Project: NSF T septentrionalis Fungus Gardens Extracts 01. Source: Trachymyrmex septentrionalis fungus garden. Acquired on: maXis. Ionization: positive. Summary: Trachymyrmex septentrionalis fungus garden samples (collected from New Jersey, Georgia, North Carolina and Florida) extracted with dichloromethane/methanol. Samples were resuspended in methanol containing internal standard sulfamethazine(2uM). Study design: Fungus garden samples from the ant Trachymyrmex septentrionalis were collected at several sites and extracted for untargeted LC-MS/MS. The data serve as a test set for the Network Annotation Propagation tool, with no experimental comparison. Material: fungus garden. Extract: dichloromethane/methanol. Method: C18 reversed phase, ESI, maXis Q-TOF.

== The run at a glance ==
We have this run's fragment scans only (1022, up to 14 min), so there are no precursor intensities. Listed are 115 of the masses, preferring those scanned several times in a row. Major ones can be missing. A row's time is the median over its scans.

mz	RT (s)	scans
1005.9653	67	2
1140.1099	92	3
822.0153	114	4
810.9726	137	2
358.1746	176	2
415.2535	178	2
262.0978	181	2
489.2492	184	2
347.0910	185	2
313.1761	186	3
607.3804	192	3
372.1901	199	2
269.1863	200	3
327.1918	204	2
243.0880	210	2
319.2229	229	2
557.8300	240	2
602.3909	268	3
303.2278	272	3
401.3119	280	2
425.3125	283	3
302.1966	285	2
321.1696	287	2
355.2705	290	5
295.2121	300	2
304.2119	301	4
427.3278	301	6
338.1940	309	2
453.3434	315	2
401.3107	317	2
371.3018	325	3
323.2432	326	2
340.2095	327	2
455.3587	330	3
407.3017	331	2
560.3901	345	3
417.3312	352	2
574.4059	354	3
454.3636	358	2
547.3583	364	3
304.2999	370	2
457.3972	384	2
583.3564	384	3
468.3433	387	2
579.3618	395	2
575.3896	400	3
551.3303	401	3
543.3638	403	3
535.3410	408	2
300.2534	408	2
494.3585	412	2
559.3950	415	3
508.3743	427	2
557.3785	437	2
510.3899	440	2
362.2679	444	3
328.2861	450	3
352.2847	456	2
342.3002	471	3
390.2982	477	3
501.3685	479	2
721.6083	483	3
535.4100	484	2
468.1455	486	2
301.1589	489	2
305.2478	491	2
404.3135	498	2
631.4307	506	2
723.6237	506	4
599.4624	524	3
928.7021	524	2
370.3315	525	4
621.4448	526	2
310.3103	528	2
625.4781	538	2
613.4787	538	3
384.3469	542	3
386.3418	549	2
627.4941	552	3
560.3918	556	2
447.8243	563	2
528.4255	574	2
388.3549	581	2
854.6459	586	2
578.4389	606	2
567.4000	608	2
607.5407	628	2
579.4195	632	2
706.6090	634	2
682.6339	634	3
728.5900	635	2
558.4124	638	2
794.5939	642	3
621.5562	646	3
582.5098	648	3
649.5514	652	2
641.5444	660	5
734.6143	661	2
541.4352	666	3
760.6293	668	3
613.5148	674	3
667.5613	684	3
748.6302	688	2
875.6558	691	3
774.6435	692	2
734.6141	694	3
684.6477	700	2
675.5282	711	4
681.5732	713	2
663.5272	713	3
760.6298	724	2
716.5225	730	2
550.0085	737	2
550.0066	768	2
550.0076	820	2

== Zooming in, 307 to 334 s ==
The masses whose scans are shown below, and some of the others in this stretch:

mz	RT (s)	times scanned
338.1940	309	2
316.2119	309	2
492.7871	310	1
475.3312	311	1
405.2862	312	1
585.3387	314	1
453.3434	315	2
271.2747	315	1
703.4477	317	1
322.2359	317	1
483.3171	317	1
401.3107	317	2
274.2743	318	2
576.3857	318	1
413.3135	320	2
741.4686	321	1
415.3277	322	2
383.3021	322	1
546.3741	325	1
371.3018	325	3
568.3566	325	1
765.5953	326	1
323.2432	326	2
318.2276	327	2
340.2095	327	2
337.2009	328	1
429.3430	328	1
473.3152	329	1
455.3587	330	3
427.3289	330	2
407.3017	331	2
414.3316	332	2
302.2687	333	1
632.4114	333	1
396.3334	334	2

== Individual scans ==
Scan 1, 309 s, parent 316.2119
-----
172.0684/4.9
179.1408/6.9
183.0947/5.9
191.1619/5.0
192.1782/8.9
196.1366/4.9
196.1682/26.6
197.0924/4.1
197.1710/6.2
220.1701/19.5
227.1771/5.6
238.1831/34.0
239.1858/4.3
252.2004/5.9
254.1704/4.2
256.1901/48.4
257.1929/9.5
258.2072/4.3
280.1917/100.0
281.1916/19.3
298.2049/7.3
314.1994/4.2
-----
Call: Neutral losses: 2 H2O to 280.1917, C2H4O2 to 256.1901. Likely formula C16H29NO5 ([M+H]+, ion C16H30NO5+).

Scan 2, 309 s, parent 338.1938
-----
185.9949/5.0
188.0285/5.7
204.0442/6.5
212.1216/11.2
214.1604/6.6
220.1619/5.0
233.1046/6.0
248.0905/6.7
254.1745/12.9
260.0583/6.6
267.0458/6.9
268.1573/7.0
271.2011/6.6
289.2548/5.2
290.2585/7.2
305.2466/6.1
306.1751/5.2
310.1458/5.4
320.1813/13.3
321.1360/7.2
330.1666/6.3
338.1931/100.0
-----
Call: Comes out with scan 1, and the two masses fit one molecule, C16H29NO5, as [M+H]+ there and [M+Na]+ here. The ion is then C16H29NNaO5+.

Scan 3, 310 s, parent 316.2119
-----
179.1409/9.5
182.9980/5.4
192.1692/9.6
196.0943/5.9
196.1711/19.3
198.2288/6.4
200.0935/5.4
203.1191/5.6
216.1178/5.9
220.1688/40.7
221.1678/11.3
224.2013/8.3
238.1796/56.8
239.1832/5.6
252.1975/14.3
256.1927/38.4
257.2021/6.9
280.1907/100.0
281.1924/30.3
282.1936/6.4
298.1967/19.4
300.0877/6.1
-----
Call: Neutral losses: 2 H2O to 280.1907. Likely formula C16H29NO5 ([M+H]+, ion C16H30NO5+).

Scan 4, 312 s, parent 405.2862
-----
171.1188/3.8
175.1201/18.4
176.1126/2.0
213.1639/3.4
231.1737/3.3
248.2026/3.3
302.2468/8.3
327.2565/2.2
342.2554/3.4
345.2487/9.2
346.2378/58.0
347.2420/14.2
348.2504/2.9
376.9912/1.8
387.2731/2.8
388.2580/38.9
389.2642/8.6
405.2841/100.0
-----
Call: Likely formula C22H36N4O3 ([M+H]+, ion C22H37N4O3+).

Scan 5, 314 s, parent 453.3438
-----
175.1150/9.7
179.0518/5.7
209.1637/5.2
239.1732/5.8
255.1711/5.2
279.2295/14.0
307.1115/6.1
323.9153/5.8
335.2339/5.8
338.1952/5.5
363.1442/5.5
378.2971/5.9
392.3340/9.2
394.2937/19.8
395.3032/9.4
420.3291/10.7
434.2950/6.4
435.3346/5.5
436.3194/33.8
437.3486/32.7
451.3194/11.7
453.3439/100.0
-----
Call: Neutral losses: H2O to 435.3346. Tentative composition C24H45N4O4+. A better scan would help confirm this.

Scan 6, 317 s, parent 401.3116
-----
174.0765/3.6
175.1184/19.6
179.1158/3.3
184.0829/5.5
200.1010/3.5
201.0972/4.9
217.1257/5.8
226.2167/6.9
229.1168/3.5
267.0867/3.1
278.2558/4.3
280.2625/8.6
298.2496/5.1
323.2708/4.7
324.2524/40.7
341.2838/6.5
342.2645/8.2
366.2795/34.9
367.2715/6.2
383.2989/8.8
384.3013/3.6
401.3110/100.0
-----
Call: Tentative composition C20H41N4O4+.

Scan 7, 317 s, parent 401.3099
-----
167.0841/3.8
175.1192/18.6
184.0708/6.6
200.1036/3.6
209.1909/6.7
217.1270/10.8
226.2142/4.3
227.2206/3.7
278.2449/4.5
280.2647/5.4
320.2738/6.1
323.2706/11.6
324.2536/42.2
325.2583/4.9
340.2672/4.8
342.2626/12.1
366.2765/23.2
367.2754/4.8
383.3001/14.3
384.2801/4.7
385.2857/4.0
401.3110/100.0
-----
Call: Neutral losses: H2O to 383.3001. Tentative formulas, best first: C20H41N4O4+ 0.85. The first would be C20H40N4O4 as [M+H]+. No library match.

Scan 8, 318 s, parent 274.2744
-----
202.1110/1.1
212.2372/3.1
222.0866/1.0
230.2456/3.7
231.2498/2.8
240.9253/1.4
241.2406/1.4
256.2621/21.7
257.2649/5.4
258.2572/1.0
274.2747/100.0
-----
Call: The ion is C16H36NO2+. A better scan would help confirm this.
Structure candidates for C16H35NO2 [M+H]+, most likely first: Lauryldiethanolamine, CCCCCCCCCCCCN(CCO)CCO 0.11; other 0.89

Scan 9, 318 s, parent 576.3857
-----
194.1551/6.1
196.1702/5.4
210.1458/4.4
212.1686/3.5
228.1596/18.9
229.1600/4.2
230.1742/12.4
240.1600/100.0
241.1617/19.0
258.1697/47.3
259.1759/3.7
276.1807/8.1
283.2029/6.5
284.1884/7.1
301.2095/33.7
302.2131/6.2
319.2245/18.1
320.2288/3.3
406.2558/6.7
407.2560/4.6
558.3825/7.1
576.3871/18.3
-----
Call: Tentative composition C28H54N3O9+.

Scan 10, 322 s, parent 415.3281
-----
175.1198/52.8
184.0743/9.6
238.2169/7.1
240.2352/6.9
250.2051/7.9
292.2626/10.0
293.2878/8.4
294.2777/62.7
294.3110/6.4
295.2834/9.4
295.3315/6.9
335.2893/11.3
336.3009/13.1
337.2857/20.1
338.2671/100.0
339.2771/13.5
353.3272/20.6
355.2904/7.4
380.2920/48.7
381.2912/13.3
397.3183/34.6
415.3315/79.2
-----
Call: Neutral losses: H2O to 397.3183, H2O + NH3 to 380.2920. Tentative formulas, best first: C21H43N4O4+ 0.79. The first would be C21H42N4O4 as [M+H]+. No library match.

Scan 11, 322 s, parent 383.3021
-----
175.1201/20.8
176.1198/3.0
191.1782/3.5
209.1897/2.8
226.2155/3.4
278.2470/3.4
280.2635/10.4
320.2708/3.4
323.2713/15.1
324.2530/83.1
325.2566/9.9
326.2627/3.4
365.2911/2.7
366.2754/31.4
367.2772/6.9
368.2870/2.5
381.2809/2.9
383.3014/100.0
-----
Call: Neutral losses: NH3 to 366.2754. Tentatively the lipid FA 14:1 amide of arginine (C20H38N4O3, [M+H]+).

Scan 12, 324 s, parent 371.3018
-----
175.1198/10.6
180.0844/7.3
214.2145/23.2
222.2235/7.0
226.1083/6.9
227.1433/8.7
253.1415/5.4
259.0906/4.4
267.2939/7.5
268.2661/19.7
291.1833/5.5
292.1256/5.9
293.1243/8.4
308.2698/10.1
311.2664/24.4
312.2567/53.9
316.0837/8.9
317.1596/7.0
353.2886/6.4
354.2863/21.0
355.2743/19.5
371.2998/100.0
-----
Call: Tentative composition C19H39N4O3+. A better scan would help confirm this.

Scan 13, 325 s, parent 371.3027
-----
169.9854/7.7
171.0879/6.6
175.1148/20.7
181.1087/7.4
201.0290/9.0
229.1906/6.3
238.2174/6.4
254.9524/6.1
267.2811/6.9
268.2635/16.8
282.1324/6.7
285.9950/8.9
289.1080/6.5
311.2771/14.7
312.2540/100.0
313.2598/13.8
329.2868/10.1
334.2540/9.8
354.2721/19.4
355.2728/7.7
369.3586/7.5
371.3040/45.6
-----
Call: The ion is C19H39N4O3+. A better scan would help confirm this.

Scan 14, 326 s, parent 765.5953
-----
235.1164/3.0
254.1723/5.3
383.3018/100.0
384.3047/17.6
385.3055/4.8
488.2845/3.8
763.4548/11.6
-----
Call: Elutes with scan 11, and the two masses fit one molecule, C20H38N4O3, as [M+H]+ there and [2M+H]+ here. So this ion is probably C40H77N8O6+.

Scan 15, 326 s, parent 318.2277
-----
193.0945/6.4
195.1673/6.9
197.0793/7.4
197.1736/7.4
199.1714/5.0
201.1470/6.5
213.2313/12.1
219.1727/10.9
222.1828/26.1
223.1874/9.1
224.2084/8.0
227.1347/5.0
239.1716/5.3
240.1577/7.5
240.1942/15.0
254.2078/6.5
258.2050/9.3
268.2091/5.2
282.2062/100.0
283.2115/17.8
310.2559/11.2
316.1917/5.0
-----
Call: Neutral losses: 2 H2O to 282.2062. Tentative composition C16H32NO5+.

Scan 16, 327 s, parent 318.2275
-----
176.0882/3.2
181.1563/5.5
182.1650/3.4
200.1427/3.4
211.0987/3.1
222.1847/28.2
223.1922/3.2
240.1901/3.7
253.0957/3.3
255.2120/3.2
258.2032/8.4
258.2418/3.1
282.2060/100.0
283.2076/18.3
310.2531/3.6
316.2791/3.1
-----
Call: Neutral losses: 2 H2O to 282.2060. Likely formula C16H31NO5 ([M+H]+, ion C16H32NO5+).

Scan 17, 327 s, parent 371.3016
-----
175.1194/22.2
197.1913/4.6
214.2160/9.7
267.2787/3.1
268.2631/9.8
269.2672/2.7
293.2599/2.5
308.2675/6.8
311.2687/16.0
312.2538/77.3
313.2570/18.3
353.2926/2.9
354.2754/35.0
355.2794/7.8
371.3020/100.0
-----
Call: The ion is C19H39N4O3+.

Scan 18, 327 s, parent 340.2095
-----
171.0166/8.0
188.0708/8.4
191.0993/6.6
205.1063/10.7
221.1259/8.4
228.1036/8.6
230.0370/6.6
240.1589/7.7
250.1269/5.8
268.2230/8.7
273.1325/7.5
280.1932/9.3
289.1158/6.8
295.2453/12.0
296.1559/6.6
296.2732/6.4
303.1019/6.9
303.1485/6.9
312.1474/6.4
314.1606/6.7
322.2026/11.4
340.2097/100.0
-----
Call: Elutes with scan 16, and together they fit one molecule, C16H31NO5, as [M+H]+ there and [M+Na]+ here. The ion is then C16H31NNaO5+.

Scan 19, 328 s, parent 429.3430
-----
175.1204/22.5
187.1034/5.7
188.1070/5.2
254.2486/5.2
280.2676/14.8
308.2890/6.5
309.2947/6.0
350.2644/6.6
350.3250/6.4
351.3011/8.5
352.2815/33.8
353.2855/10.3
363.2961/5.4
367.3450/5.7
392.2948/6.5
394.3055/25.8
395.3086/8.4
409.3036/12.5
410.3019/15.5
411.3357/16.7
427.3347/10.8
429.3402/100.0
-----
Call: Neutral losses: H2O + NH3 to 394.3055. Tentative formulas, best first: C22H45N4O4+ 0.17. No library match.

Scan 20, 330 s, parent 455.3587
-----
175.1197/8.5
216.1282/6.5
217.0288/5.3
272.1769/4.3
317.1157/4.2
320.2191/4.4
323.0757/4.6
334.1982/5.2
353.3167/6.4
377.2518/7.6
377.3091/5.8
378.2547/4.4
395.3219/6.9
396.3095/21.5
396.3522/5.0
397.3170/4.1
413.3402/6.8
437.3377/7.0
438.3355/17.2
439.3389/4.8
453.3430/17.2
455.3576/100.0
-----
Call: Tentative composition C24H47N4O4+.

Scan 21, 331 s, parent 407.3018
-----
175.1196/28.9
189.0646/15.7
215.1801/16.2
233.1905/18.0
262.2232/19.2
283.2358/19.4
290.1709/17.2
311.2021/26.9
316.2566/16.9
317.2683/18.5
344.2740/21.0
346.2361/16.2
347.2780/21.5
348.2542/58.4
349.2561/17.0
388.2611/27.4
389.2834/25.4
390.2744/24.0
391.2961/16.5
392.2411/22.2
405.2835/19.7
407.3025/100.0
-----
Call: Neutral losses: NH3 to 390.2744. Tentative composition C22H39N4O3+.

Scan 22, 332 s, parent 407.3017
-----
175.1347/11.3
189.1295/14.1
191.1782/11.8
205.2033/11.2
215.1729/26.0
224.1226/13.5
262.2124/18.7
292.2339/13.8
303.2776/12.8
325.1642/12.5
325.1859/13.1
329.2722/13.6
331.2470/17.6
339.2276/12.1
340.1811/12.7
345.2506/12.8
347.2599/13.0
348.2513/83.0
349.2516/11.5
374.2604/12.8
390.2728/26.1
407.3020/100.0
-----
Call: Tentative composition C22H39N4O3+.

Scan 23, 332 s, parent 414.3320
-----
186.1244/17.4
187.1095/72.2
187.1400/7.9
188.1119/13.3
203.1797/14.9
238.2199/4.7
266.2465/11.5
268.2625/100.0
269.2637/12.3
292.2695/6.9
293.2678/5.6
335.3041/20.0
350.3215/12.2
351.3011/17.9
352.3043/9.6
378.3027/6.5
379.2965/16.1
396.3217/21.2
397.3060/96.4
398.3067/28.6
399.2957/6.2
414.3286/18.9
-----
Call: Formula C22H43N3O4 ([M+H]+), rings plus double bonds: 3. No structure assigned.

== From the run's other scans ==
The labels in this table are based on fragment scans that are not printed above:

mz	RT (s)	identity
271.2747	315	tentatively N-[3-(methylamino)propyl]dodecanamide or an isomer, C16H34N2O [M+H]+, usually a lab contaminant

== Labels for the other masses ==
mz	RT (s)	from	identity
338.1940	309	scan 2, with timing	probably [M+Na]+ of the molecule that gives 316.2119 (C16H29NO5)
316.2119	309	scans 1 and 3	probably C16H29NO5 [M+H]+
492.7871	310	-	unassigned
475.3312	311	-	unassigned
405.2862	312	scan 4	probably C22H36N4O3 [M+H]+
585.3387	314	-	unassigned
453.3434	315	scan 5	tentatively C24H45N4O4+
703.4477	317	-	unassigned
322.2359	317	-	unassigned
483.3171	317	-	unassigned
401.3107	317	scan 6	tentatively C20H41N4O4+
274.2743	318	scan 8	probably C16H36NO2+
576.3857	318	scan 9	tentatively C28H54N3O9+
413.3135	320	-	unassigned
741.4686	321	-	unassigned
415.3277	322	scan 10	unassigned
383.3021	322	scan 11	tentatively FA 14:1 amide of arginine, C20H38N4O3 [M+H]+
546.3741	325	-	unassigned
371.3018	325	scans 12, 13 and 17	tentatively C19H39N4O3+
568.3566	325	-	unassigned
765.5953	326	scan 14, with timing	probably [2M+H]+ of the molecule that gives 383.3021 (tentatively FA 14:1 amide of arginine)
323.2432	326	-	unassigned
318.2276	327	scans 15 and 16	probably C16H31NO5 [M+H]+
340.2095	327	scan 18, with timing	probably [M+Na]+ of the molecule that gives 318.2276 (C16H31NO5)
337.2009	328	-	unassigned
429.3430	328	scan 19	unassigned
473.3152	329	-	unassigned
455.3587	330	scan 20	tentatively C24H47N4O4+
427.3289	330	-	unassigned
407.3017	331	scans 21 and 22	tentatively C22H39N4O3+
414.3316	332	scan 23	probably C22H43N3O4 [M+H]+
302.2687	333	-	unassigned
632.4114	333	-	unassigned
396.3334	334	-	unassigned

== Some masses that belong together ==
- At 309 s, 2 masses probably come from one molecule, C16H29NO5: 316.2119 [M+H]+ and 338.1940 [M+Na]+.
- At 322 s, 2 masses probably come from one molecule, tentatively FA 14:1 amide of arginine (C20H38N4O3): 383.3021 [M+H]+ and 765.5953 [2M+H]+.
- At 327 s, 2 masses probably come from one molecule, C16H31NO5: 318.2276 [M+H]+ and 340.2095 [M+Na]+.